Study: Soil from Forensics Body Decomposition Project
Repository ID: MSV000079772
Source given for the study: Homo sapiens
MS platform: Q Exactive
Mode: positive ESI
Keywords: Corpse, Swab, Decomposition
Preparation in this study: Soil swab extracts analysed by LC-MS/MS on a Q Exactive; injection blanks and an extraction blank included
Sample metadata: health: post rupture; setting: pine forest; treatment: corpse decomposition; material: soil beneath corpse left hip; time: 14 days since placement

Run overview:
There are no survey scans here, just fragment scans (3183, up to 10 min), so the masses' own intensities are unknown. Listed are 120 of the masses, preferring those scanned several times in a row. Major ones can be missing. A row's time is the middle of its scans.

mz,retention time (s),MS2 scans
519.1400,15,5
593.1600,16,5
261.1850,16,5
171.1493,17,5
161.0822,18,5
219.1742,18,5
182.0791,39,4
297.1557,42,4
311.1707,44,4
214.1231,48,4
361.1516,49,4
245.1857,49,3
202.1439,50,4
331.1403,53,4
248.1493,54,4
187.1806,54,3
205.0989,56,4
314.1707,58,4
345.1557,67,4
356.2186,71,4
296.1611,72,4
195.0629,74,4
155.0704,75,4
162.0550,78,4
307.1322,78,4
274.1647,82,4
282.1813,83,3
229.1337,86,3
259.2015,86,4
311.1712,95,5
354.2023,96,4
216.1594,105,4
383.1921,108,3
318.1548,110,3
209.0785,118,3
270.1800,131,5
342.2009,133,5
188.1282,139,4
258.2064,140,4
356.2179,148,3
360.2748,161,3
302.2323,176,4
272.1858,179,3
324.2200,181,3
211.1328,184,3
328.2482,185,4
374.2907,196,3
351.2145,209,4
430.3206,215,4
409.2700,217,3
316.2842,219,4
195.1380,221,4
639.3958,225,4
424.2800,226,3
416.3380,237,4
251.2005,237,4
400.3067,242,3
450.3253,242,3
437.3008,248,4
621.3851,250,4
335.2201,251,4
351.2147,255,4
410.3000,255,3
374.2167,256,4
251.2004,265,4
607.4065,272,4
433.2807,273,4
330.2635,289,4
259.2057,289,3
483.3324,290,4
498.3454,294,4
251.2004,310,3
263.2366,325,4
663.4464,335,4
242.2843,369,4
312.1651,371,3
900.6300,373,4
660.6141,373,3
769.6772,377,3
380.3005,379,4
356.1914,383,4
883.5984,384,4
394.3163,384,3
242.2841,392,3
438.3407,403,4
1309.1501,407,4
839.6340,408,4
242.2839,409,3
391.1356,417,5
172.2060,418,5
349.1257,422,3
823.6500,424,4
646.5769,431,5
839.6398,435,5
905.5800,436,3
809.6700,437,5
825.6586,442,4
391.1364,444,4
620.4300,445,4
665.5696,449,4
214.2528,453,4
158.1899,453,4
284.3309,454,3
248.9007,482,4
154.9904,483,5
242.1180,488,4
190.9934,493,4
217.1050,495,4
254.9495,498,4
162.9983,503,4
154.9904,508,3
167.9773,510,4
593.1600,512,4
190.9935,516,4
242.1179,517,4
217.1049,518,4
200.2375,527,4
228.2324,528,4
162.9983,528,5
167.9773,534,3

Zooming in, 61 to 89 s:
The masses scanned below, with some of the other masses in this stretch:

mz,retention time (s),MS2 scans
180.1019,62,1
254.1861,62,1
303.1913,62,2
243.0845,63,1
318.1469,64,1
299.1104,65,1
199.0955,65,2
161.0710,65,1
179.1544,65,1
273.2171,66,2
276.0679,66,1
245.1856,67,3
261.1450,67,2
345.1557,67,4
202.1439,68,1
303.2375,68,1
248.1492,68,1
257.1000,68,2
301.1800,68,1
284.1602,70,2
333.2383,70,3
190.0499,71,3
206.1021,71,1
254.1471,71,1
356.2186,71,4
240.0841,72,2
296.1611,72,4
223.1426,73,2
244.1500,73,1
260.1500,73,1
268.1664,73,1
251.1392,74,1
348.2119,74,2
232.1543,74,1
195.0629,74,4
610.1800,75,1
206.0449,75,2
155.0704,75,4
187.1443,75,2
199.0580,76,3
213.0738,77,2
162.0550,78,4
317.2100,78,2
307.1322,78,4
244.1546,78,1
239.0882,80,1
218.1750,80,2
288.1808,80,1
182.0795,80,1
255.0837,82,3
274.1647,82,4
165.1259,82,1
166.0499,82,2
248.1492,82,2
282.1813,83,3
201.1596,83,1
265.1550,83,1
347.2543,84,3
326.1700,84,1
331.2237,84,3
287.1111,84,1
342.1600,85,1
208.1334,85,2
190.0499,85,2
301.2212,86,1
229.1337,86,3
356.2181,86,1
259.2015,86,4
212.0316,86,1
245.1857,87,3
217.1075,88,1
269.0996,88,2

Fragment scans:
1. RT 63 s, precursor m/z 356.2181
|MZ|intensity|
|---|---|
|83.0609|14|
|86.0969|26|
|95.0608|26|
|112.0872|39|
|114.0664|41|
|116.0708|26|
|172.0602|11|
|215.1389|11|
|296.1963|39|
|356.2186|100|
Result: Best ion formula, uncertain: C17H30N3O5+. (p = 0.63).
Assigned peaks:
  m/z 356.2186 C17H30N3O5+ precursor
  m/z 296.1963 C15H26N3O3+ (C2H4O2 lost)
  m/z 215.1389 C10H19N2O3+
  m/z 172.0602 C7H10NO4+
  m/z 116.0708 C5H10NO2+
  m/z 114.0664 C4H8N3O+
  m/z 112.0872 C5H10N3+
  m/z 95.0608 C5H7N2+
  m/z 86.0969 C5H12N+
  m/z 83.0609 C4H7N2+

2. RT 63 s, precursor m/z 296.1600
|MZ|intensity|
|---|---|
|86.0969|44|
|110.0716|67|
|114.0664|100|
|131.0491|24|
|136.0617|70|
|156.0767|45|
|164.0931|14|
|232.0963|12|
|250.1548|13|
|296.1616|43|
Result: Best ion formula, uncertain: C14H22N3O4+. The call may need more than this one scan. (p = 0.59).
Assigned peaks:
  m/z 296.1616 C14H22N3O4+ precursor
  m/z 250.1548 C13H20N3O2+ (CH2O2 lost)
  m/z 232.0963 C13H14NO3+
  m/z 156.0767 C6H10N3O2+
  m/z 131.0491 C9H7O+
  m/z 114.0664 C4H8N3O+
  m/z 110.0716 C5H8N3+
  m/z 86.0969 C5H12N+

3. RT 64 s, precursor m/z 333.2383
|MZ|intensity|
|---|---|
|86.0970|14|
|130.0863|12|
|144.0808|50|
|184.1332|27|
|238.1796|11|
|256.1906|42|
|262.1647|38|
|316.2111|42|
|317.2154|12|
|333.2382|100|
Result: C16H33N2O5+ fits the precursor's mass; [M+H]+ of C16H32N2O5. Structure not assigned.
Assigned peaks:
  m/z 333.2382 C16H33N2O5+ precursor
  m/z 316.2111 C16H30NO5+ (NH3 lost)
  m/z 262.1647 C12H24NO5+ (C4H9N lost)
  m/z 256.1906 C14H26NO3+ (C2H7NO2 lost)
  m/z 238.1796 C14H24NO2+
  m/z 184.1332 C10H18NO2+
  m/z 144.0808 C10H10N+
  m/z 130.0863 C6H12NO2+
  m/z 86.0970 C5H12N+

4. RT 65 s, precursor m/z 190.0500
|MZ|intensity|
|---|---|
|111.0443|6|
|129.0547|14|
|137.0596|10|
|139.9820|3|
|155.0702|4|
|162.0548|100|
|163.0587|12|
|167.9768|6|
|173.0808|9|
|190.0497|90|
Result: Tentatively Kynurenic acid, O=C(O)c1cc(=O)c2ccccc2[nH]1 (C10H7NO3, [M+H]+). (p = 0.61).
Assigned peaks:
  m/z 190.0497 C10H8NO3+ precursor
  m/z 162.0548 C9H8NO2+ (CO lost)
Chance of each structure for C10H7NO3 [M+H]+:
  Kynurenic acid, O=C(O)c1cc(=O)c2ccccc2[nH]1: 61%
  8-hydroxy-2-quinolinecarboxylic acid, O=C(O)c1ccc2cccc(O)c2n1: 6%
  not listed: 33%

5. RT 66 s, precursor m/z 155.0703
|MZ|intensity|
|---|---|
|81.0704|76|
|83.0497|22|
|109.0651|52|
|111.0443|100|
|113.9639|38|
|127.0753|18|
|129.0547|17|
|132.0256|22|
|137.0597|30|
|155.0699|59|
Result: Formula only (level 4): ion C8H11O3+; adduct uncertain.
Assigned peaks:
  m/z 155.0699 C8H11O3+ precursor
  m/z 137.0597 C8H9O2+ (H2O lost)
  m/z 129.0547 C6H9O3+ (C2H2 lost)
  m/z 127.0753 C7H11O2+ (CO lost)
  m/z 111.0443 C6H7O2+ (C2H4O lost)
  m/z 109.0651 C7H9O+ (CH2O2 lost)
  m/z 83.0497 C5H7O+ (C3H4O2 lost)
  m/z 81.0704 C6H9+ (C2H2O3 lost)

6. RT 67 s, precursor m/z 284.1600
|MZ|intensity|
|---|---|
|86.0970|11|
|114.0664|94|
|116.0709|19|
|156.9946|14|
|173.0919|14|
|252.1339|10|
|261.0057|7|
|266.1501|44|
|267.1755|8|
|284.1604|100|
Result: Level 4: C13H21N3O4 | [M+H]+.
Assigned peaks:
  m/z 284.1604 C13H22N3O4+ precursor
  m/z 266.1501 C13H20N3O3+ (H2O lost)
  m/z 252.1339 C12H18N3O3+ (CH4O lost)
  m/z 173.0919 C7H13N2O3+
  m/z 114.0664 C4H8N3O+
  m/z 86.0970 C5H12N+

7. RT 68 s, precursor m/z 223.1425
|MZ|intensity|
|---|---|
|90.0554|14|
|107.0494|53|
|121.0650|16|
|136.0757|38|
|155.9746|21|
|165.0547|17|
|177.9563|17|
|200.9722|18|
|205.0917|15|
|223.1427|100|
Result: Low-mass fragments fit 136.0757 C8H10NO+, 121.0650 C8H9O+, 107.0494 C7H7O+, 90.0554 C3H8NO2+. Commonly read as 136.0757 (tyrosine immonium), though other structures fit.

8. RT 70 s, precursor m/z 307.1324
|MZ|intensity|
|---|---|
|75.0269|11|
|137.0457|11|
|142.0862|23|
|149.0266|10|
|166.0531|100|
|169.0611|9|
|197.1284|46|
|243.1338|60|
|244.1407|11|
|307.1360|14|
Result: Ion C12H23N2O5S+, likely [M+H]+ of C12H22N2O5S; structure open. (p = 0.96).
Assigned peaks:
  m/z 307.1360 C12H23N2O5S+ precursor
  m/z 243.1338 C11H19N2O4+ (CH4OS lost)
  m/z 197.1284 C10H17N2O2+
  m/z 169.0611 C7H9N2O3+
  m/z 166.0531 C5H12NO3S+
  m/z 149.0266 C5H9O3S+
  m/z 142.0862 C7H12NO2+
  m/z 75.0269 C3H7S+

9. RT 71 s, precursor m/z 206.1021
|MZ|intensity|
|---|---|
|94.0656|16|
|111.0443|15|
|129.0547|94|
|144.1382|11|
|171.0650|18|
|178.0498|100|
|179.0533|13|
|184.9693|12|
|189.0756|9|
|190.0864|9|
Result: Best ion formula, uncertain: C8H16NO5+. (p = 0.80).
Assigned peaks:
  m/z 189.0756 C8H13O5+ (NH3 lost)
  m/z 171.0650 C8H11O4+ (H2O + NH3 lost)
  m/z 129.0547 C6H9O3+ (C2H7NO2 lost)
  m/z 111.0443 C6H7O2+
  m/z 94.0656 C6H8N+

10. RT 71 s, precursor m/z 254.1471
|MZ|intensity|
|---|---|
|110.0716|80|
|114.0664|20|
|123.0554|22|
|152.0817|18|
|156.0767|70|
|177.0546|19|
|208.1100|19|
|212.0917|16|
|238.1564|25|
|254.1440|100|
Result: Low-mass fragments fit 114.0664 C4H8N3O+.

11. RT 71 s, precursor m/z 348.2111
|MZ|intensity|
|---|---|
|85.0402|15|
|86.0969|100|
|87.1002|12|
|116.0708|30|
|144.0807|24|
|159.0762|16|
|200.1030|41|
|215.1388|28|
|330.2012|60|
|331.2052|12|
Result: Neutral losses: H2O to 330.2012. Low-mass fragments fit 159.0762 C6H11N2O3+, 144.0807 C10H10N+, 116.0708 C5H10NO2+, 86.0969 C5H12N+, 85.0402 C3H5N2O+. Commonly read as 86.0969 (leucine or isoleucine immonium), though other structures fit.

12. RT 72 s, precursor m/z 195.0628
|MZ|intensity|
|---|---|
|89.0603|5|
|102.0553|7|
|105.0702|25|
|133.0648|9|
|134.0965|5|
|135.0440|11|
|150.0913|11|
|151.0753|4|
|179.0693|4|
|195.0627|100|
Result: Ion C8H12NaO4+, likely [M+Na]+ of C8H12O4; structure open. This scan alone may not settle the call. (p = 0.82).
Assigned peaks:
  m/z 195.0627 C8H12NaO4+ precursor
  m/z 135.0440 C8H7O2+
  m/z 89.0603 C4H9O2+

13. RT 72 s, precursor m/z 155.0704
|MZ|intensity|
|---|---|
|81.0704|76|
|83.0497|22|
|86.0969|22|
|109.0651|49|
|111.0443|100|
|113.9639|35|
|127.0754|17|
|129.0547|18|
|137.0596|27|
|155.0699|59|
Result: Precursor ion composition C8H11O3+; no structure assigned.
Assigned peaks:
  m/z 155.0699 C8H11O3+ precursor
  m/z 137.0596 C8H9O2+ (H2O lost)
  m/z 129.0547 C6H9O3+ (C2H2 lost)
  m/z 127.0754 C7H11O2+ (CO lost)
  m/z 111.0443 C6H7O2+ (C2H4O lost)
  m/z 109.0651 C7H9O+ (CH2O2 lost)
  m/z 83.0497 C5H7O+ (C3H4O2 lost)
  m/z 81.0704 C6H9+ (C2H2O3 lost)

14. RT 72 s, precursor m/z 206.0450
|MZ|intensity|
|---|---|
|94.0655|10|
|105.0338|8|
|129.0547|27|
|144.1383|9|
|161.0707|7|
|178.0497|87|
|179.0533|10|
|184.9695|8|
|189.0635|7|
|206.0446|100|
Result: Ion C10H8NO4+, likely [M+H]+ of C10H7NO4; structure open. (p = 0.93).
Assigned peaks:
  m/z 206.0446 C10H8NO4+ precursor
  m/z 178.0497 C9H8NO3+ (CO lost)
  m/z 105.0338 C7H5O+
Chance of each structure for C10H7NO4 [M+H]+:
  xanthurenic acid, O=C(O)c1cc(O)c2cccc(O)c2n1: 28%
  not listed: 72%

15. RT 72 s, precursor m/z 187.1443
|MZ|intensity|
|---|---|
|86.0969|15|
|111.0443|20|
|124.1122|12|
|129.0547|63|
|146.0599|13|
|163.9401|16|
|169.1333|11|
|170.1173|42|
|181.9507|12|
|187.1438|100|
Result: Best ion formula, uncertain: C9H19N2O2+.

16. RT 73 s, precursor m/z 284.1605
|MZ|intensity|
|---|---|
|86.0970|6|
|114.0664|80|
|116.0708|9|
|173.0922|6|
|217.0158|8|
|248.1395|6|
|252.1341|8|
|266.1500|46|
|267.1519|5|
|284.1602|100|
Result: Level 4: C13H21N3O4 | [M+H]+.
Assigned peaks:
  m/z 284.1602 C13H22N3O4+ precursor
  m/z 266.1500 C13H20N3O3+ (H2O lost)
  m/z 252.1341 C12H18N3O3+ (CH4O lost)
  m/z 248.1395 C13H18N3O2+ (2 H2O lost)
  m/z 173.0922 C7H13N2O3+
  m/z 114.0664 C4H8N3O+
  m/z 86.0970 C5H12N+

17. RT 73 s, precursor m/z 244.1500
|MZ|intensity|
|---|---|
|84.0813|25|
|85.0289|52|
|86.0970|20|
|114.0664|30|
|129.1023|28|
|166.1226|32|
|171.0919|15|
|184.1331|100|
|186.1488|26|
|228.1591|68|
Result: Low-mass fragments fit 114.0664 C4H8N3O+, 86.0970 C5H12N+, 84.0813 C5H10N+. Commonly read as 86.0970 (leucine or isoleucine immonium), 84.0813 (lysine or pipecolate immonium), though other structures fit.

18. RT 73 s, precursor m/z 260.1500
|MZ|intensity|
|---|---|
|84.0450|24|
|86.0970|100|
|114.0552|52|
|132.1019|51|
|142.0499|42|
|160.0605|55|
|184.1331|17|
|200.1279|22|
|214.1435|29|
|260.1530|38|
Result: Ion C12H22NO5+, likely [M+H]+ of C12H21NO5; structure open. (p = 0.84). Class: Carboxylic acids and derivatives.
Assigned peaks:
  m/z 214.1435 C11H20NO3+ (CH2O2 lost)
  m/z 200.1279 C10H18NO3+ (C2H4O2 lost)
  m/z 184.1331 C10H18NO2+ (C2H4O3 lost)
  m/z 160.0605 C6H10NO4+
  m/z 142.0499 C6H8NO3+
  m/z 132.1019 C6H14NO2+
  m/z 114.0552 C5H8NO2+
  m/z 86.0970 C5H12N+
  m/z 84.0450 C4H6NO+

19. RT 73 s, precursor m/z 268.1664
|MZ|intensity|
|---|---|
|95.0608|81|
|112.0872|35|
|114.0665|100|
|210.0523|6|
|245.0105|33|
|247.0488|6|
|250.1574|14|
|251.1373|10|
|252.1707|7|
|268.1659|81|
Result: Candidate ion formulas, none certain: C13H22N3O3+, score 0.69. Top candidate: [M+H]+ of C13H21N3O3. If C13H22N3O3+: fragment formulas: 114.0665 C4H8N3O+, 112.0872 C5H10N3+, 95.0608 C5H7N2+. Neutral losses: H2O to 250.1574.

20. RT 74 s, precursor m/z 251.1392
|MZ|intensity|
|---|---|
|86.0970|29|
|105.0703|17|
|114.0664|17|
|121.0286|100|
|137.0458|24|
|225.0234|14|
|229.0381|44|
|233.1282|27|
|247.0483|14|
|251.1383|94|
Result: Composition C13H19N2O3+; not identified further. (p = 0.92).
Assigned peaks:
  m/z 251.1383 C13H19N2O3+ precursor
  m/z 233.1282 C13H17N2O2+ (H2O lost)
  m/z 121.0286 C7H5O2+
  m/z 105.0703 C8H9+
  m/z 86.0970 C5H12N+

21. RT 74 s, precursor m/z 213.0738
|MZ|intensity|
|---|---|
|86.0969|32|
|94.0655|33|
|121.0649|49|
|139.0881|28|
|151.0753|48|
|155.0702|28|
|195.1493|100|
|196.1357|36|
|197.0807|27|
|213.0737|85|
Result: Low-mass fragments fit 94.0655 C6H8N+.

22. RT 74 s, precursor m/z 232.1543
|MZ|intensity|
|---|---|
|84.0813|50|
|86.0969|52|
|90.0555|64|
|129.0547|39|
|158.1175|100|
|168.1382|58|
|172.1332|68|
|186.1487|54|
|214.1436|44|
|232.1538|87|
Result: Composition C11H22NO4+; not identified further. (p = 0.99).
Assigned peaks:
  m/z 232.1538 C11H22NO4+ precursor
  m/z 214.1436 C11H20NO3+ (H2O lost)
  m/z 186.1487 C10H20NO2+ (CH2O2 lost)
  m/z 172.1332 C9H18NO2+ (C2H4O2 lost)
  m/z 168.1382 C10H18NO+ (CH2O2 + H2O lost)
  m/z 158.1175 C8H16NO2+ (C3H6O2 lost)
  m/z 129.0547 C6H9O3+
  m/z 90.0555 C3H8NO2+
  m/z 86.0969 C5H12N+
  m/z 84.0813 C5H10N+

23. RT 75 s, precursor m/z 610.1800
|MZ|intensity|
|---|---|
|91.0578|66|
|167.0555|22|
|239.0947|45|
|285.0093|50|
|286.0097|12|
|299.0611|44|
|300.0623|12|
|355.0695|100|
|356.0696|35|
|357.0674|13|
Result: Likely siloxane background ion. (p = 0.95)

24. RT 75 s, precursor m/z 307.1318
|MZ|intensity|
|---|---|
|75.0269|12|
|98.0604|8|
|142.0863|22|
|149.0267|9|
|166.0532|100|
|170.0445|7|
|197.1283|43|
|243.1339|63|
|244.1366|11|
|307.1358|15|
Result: Ion C12H23N2O5S+, likely [M+H]+ of C12H22N2O5S; structure open. (p = 0.97). Class: Carboxylic acids and derivatives.
Assigned peaks:
  m/z 307.1358 C12H23N2O5S+ precursor
  m/z 243.1339 C11H19N2O4+ (CH4OS lost)
  m/z 197.1283 C10H17N2O2+
  m/z 170.0445 C7H8NO4+
  m/z 166.0532 C5H12NO3S+
  m/z 149.0267 C5H9O3S+
  m/z 142.0863 C7H12NO2+
  m/z 98.0604 C5H8NO+
  m/z 75.0269 C3H7S+

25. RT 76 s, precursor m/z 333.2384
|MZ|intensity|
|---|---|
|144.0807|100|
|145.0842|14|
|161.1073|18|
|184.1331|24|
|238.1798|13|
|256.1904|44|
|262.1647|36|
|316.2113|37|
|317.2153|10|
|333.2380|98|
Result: Formula only (level 4): C16H32N2O5, [M+H]+.
Assigned peaks:
  m/z 333.2380 C16H33N2O5+ precursor
  m/z 316.2113 C16H30NO5+ (NH3 lost)
  m/z 262.1647 C12H24NO5+ (C4H9N lost)
  m/z 256.1904 C14H26NO3+ (C2H7NO2 lost)
  m/z 238.1798 C14H24NO2+
  m/z 184.1331 C10H18NO2+
  m/z 161.1073 C10H13N2+
  m/z 144.0807 C10H10N+

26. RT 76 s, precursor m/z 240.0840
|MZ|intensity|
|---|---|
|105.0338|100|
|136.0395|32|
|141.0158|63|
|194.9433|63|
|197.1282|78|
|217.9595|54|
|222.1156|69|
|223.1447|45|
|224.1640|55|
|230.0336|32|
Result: Unknown.

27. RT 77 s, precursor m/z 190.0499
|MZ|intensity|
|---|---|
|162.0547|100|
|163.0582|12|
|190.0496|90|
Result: [M+H]+ of C10H7NO3, probably Kynurenic acid, O=C(O)c1cc(=O)c2ccccc2[nH]1. (p = 0.78).
Assigned peaks:
  m/z 190.0496 C10H8NO3+ precursor
  m/z 162.0547 C9H8NO2+ (CO lost)
Chance of each structure for C10H7NO3 [M+H]+:
  Kynurenic acid, O=C(O)c1cc(=O)c2ccccc2[nH]1: 78%
  not listed: 22%

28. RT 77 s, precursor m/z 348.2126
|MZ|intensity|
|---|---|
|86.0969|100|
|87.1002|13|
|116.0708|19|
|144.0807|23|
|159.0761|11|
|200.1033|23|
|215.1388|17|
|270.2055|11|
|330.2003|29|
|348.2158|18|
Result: Ion C15H30N3O6+; neutral C15H29N3O6, RDBE 3; structure open.
Assigned peaks:
  m/z 348.2158 C15H30N3O6+ precursor
  m/z 215.1388 C10H19N2O3+
  m/z 200.1033 C8H14N3O3+
  m/z 159.0761 C6H11N2O3+
  m/z 144.0807 C10H10N+
  m/z 116.0708 C5H10NO2+
  m/z 86.0969 C5H12N+

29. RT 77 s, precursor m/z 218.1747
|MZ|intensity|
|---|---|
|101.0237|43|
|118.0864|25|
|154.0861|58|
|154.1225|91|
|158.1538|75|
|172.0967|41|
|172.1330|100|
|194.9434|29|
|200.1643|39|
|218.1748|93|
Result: Composition C11H24NO3+; not identified further. (p = 0.94).
Assigned peaks:
  m/z 218.1748 C11H24NO3+ precursor
  m/z 200.1643 C11H22NO2+ (H2O lost)
  m/z 172.1330 C9H18NO2+ (C2H6O lost)
  m/z 158.1538 C9H20NO+ (C2H4O2 lost)
  m/z 154.1225 C9H16NO+
  m/z 118.0864 C5H12NO2+
  m/z 101.0237 C4H5O3+

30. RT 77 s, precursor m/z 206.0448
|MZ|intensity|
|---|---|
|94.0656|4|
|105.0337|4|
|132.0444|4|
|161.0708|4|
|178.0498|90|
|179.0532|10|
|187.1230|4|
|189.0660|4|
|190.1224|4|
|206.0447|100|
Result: Ion C10H8NO4+, likely [M+H]+ of C10H7NO4; structure open. (p = 0.95).
Assigned peaks:
  m/z 206.0447 C10H8NO4+ precursor
  m/z 178.0498 C9H8NO3+ (CO lost)
  m/z 105.0337 C7H5O+
Chance of each structure for C10H7NO4 [M+H]+:
  xanthurenic acid, O=C(O)c1cc(O)c2cccc(O)c2n1: 28%
  not listed: 72%

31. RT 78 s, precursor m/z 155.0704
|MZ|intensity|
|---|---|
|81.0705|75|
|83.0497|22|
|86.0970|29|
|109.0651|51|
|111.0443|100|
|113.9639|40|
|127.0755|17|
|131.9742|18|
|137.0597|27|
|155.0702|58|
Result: The ion is best explained as C8H11O3+.
Assigned peaks:
  m/z 155.0702 C8H11O3+ precursor
  m/z 137.0597 C8H9O2+ (H2O lost)
  m/z 127.0755 C7H11O2+ (CO lost)
  m/z 111.0443 C6H7O2+ (C2H4O lost)
  m/z 109.0651 C7H9O+ (CH2O2 lost)
  m/z 83.0497 C5H7O+ (C3H4O2 lost)
  m/z 81.0705 C6H9+ (C2H2O3 lost)

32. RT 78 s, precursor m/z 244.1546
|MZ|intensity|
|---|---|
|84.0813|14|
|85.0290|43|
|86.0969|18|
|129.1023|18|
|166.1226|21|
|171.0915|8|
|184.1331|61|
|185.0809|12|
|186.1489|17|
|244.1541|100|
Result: [M+H]+ of CAR 5:1, C12H21NO4 (rule-based lipid annotation). The chain is known only by its carbons and double bonds.
Assigned peaks:
  m/z 244.1541 C12H22NO4+ precursor
  m/z 186.1489 C10H20NO2+ (C2H2O2 lost)
  m/z 185.0809 C9H13O4+ (C3H9N lost)
  m/z 184.1331 C10H18NO2+ (C2H4O2 lost)
  m/z 166.1226 C10H16NO+ (C2H6O3 lost)
  m/z 86.0969 C5H12N+
  m/z 85.0290 C4H5O2+
  m/z 84.0813 C5H10N+

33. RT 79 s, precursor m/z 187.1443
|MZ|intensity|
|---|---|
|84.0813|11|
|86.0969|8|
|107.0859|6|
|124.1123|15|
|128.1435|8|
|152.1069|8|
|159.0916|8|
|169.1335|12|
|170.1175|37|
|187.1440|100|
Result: Best ion formula, uncertain: C9H19N2O2+. (p = 0.81).
Assigned peaks:
  m/z 187.1440 C9H19N2O2+ precursor
  m/z 170.1175 C9H16NO2+ (NH3 lost)
  m/z 169.1335 C9H17N2O+ (H2O lost)
  m/z 152.1069 C9H14NO+ (H2O + NH3 lost)
  m/z 128.1435 C8H18N+ (CHNO2 lost)
  m/z 124.1123 C8H14N+ (CH5NO2 lost)
  m/z 107.0859 C8H11+
  m/z 86.0969 C5H12N+
  m/z 84.0813 C5H10N+

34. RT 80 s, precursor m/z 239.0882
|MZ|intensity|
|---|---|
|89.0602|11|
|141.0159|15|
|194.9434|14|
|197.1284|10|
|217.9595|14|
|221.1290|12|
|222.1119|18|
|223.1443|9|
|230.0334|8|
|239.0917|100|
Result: Low-mass fragments fit 89.0602 C4H9O2+. Commonly read as 89.0602 (polyethylene glycol unit), though other structures fit.

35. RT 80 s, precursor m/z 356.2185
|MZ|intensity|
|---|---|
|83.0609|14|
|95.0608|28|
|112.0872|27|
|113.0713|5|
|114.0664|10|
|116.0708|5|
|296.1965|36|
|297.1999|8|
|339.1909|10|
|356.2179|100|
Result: Best ion formula, uncertain: C17H30N3O5+. (p = 0.63).
Assigned peaks:
  m/z 356.2179 C17H30N3O5+ precursor
  m/z 339.1909 C17H27N2O5+ (NH3 lost)
  m/z 296.1965 C15H26N3O3+ (C2H4O2 lost)
  m/z 116.0708 C5H10NO2+
  m/z 114.0664 C4H8N3O+
  m/z 113.0713 C5H9N2O+
  m/z 112.0872 C5H10N3+
  m/z 95.0608 C5H7N2+
  m/z 83.0609 C4H7N2+

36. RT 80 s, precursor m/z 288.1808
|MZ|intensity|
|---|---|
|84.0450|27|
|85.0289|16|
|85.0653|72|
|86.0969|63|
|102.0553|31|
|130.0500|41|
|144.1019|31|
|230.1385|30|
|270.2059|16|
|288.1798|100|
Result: Ion C14H26NO5+, likely [M+H]+ of C14H25NO5; structure open. (p = 0.84).
Assigned peaks:
  m/z 288.1798 C14H26NO5+ precursor
  m/z 230.1385 C11H20NO4+ (C3H6O lost)
  m/z 144.1019 C7H14NO2+
  m/z 130.0500 C5H8NO3+
  m/z 102.0553 C4H8NO2+
  m/z 86.0969 C5H12N+
  m/z 85.0653 C5H9O+
  m/z 85.0289 C4H5O2+
  m/z 84.0450 C4H6NO+

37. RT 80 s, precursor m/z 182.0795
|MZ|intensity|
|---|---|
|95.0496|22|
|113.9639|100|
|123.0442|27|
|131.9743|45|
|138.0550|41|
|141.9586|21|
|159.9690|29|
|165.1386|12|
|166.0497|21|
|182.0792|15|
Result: Low-mass fragments fit 138.0550 C7H8NO2+, 123.0442 C7H7O2+.

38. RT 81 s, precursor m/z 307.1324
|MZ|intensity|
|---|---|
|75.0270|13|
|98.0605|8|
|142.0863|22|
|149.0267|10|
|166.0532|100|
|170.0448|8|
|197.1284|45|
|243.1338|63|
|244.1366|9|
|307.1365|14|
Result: Ion C12H23N2O5S+, likely [M+H]+ of C12H22N2O5S; structure open. (p = 0.97). Class: Carboxylic acids and derivatives.
Assigned peaks:
  m/z 243.1338 C11H19N2O4+ (CH4OS lost)
  m/z 197.1284 C10H17N2O2+
  m/z 170.0448 C7H8NO4+
  m/z 166.0532 C5H12NO3S+
  m/z 149.0267 C5H9O3S+
  m/z 142.0863 C7H12NO2+
  m/z 98.0605 C5H8NO+
  m/z 75.0270 C3H7S+

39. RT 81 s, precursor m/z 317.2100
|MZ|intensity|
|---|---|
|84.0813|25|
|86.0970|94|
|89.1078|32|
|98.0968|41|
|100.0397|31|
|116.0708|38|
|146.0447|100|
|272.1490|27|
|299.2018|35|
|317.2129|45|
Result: Low-mass fragments fit 116.0708 C5H10NO2+, 100.0397 C4H6NO2+, 98.0968 C6H12N+, 89.1078 C4H13N2+, 86.0970 C5H12N+, 84.0813 C5H10N+. Commonly read as 86.0970 (leucine or isoleucine immonium), 84.0813 (lysine or pipecolate immonium), though other structures fit.

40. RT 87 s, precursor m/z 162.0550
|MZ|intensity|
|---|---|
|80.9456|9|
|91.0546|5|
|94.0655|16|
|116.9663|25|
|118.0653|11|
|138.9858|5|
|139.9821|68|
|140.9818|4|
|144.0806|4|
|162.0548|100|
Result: Composition C9H8NO2+; not identified further. May be an in-source fragment.

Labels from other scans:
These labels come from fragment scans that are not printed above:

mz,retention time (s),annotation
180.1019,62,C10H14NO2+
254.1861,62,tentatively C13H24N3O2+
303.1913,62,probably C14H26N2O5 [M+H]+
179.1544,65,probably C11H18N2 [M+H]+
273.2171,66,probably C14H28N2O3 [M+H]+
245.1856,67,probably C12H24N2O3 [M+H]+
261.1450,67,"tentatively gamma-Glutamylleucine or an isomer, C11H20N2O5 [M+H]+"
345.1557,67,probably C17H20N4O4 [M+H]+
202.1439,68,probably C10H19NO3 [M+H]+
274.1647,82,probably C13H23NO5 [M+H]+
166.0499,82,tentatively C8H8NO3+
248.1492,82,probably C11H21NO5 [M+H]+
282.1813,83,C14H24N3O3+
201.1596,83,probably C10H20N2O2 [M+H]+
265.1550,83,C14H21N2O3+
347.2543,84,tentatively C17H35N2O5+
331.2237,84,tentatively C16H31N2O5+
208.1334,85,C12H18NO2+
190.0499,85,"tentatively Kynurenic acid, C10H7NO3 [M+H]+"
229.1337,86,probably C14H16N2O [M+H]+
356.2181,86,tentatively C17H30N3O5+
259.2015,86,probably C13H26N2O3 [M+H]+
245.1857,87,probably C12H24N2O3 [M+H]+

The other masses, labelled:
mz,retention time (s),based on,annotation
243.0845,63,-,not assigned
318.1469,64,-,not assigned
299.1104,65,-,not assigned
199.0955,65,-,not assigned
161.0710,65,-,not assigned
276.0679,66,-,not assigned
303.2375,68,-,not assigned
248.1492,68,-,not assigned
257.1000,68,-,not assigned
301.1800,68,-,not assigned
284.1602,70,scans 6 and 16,probably C13H21N3O4 [M+H]+
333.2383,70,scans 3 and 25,probably C16H32N2O5 [M+H]+
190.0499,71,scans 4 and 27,"likely Kynurenic acid, C10H7NO3 [M+H]+"
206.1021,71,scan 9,tentatively C8H16NO5+
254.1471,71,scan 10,not assigned
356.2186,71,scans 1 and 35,tentatively C17H30N3O5+
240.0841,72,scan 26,not assigned
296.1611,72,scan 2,tentatively C14H22N3O4+
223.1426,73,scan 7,not assigned
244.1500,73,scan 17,not assigned
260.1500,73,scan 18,probably C12H21NO5 [M+H]+
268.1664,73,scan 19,not assigned
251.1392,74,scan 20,C13H19N2O3+
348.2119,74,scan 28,C15H30N3O6+
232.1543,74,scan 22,C11H22NO4+
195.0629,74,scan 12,probably C8H12O4 [M+Na]+
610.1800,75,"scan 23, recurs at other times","probably a siloxane background ion (perhaps background, or a peak's tail)"
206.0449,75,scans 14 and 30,probably C10H7NO4 [M+H]+
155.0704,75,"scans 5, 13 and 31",C8H11O3+
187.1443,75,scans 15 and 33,tentatively C9H19N2O2+
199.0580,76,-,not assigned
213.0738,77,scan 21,not assigned
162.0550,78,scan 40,probably C9H8NO2+
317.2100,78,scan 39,not assigned
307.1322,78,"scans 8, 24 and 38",probably C12H22N2O5S [M+H]+
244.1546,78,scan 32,"CAR 5:1, C12H21NO4 [M+H]+"
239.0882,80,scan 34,not assigned
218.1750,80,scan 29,C11H24NO3+
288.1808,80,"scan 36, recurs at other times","probably C14H25NO5 [M+H]+ (perhaps background, or a peak's tail)"
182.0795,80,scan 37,not assigned
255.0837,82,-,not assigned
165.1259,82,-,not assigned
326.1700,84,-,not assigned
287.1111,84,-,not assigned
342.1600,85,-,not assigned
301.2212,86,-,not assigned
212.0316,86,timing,probably [M+Na]+ of the molecule that gives 190.0499 (tentatively Kynurenic acid)
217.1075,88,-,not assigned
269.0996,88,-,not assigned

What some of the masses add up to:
- At 85 s, 2 masses probably come from one molecule, tentatively Kynurenic acid (C10H7NO3): 190.0499 [M+H]+ and 212.0316 [M+Na]+.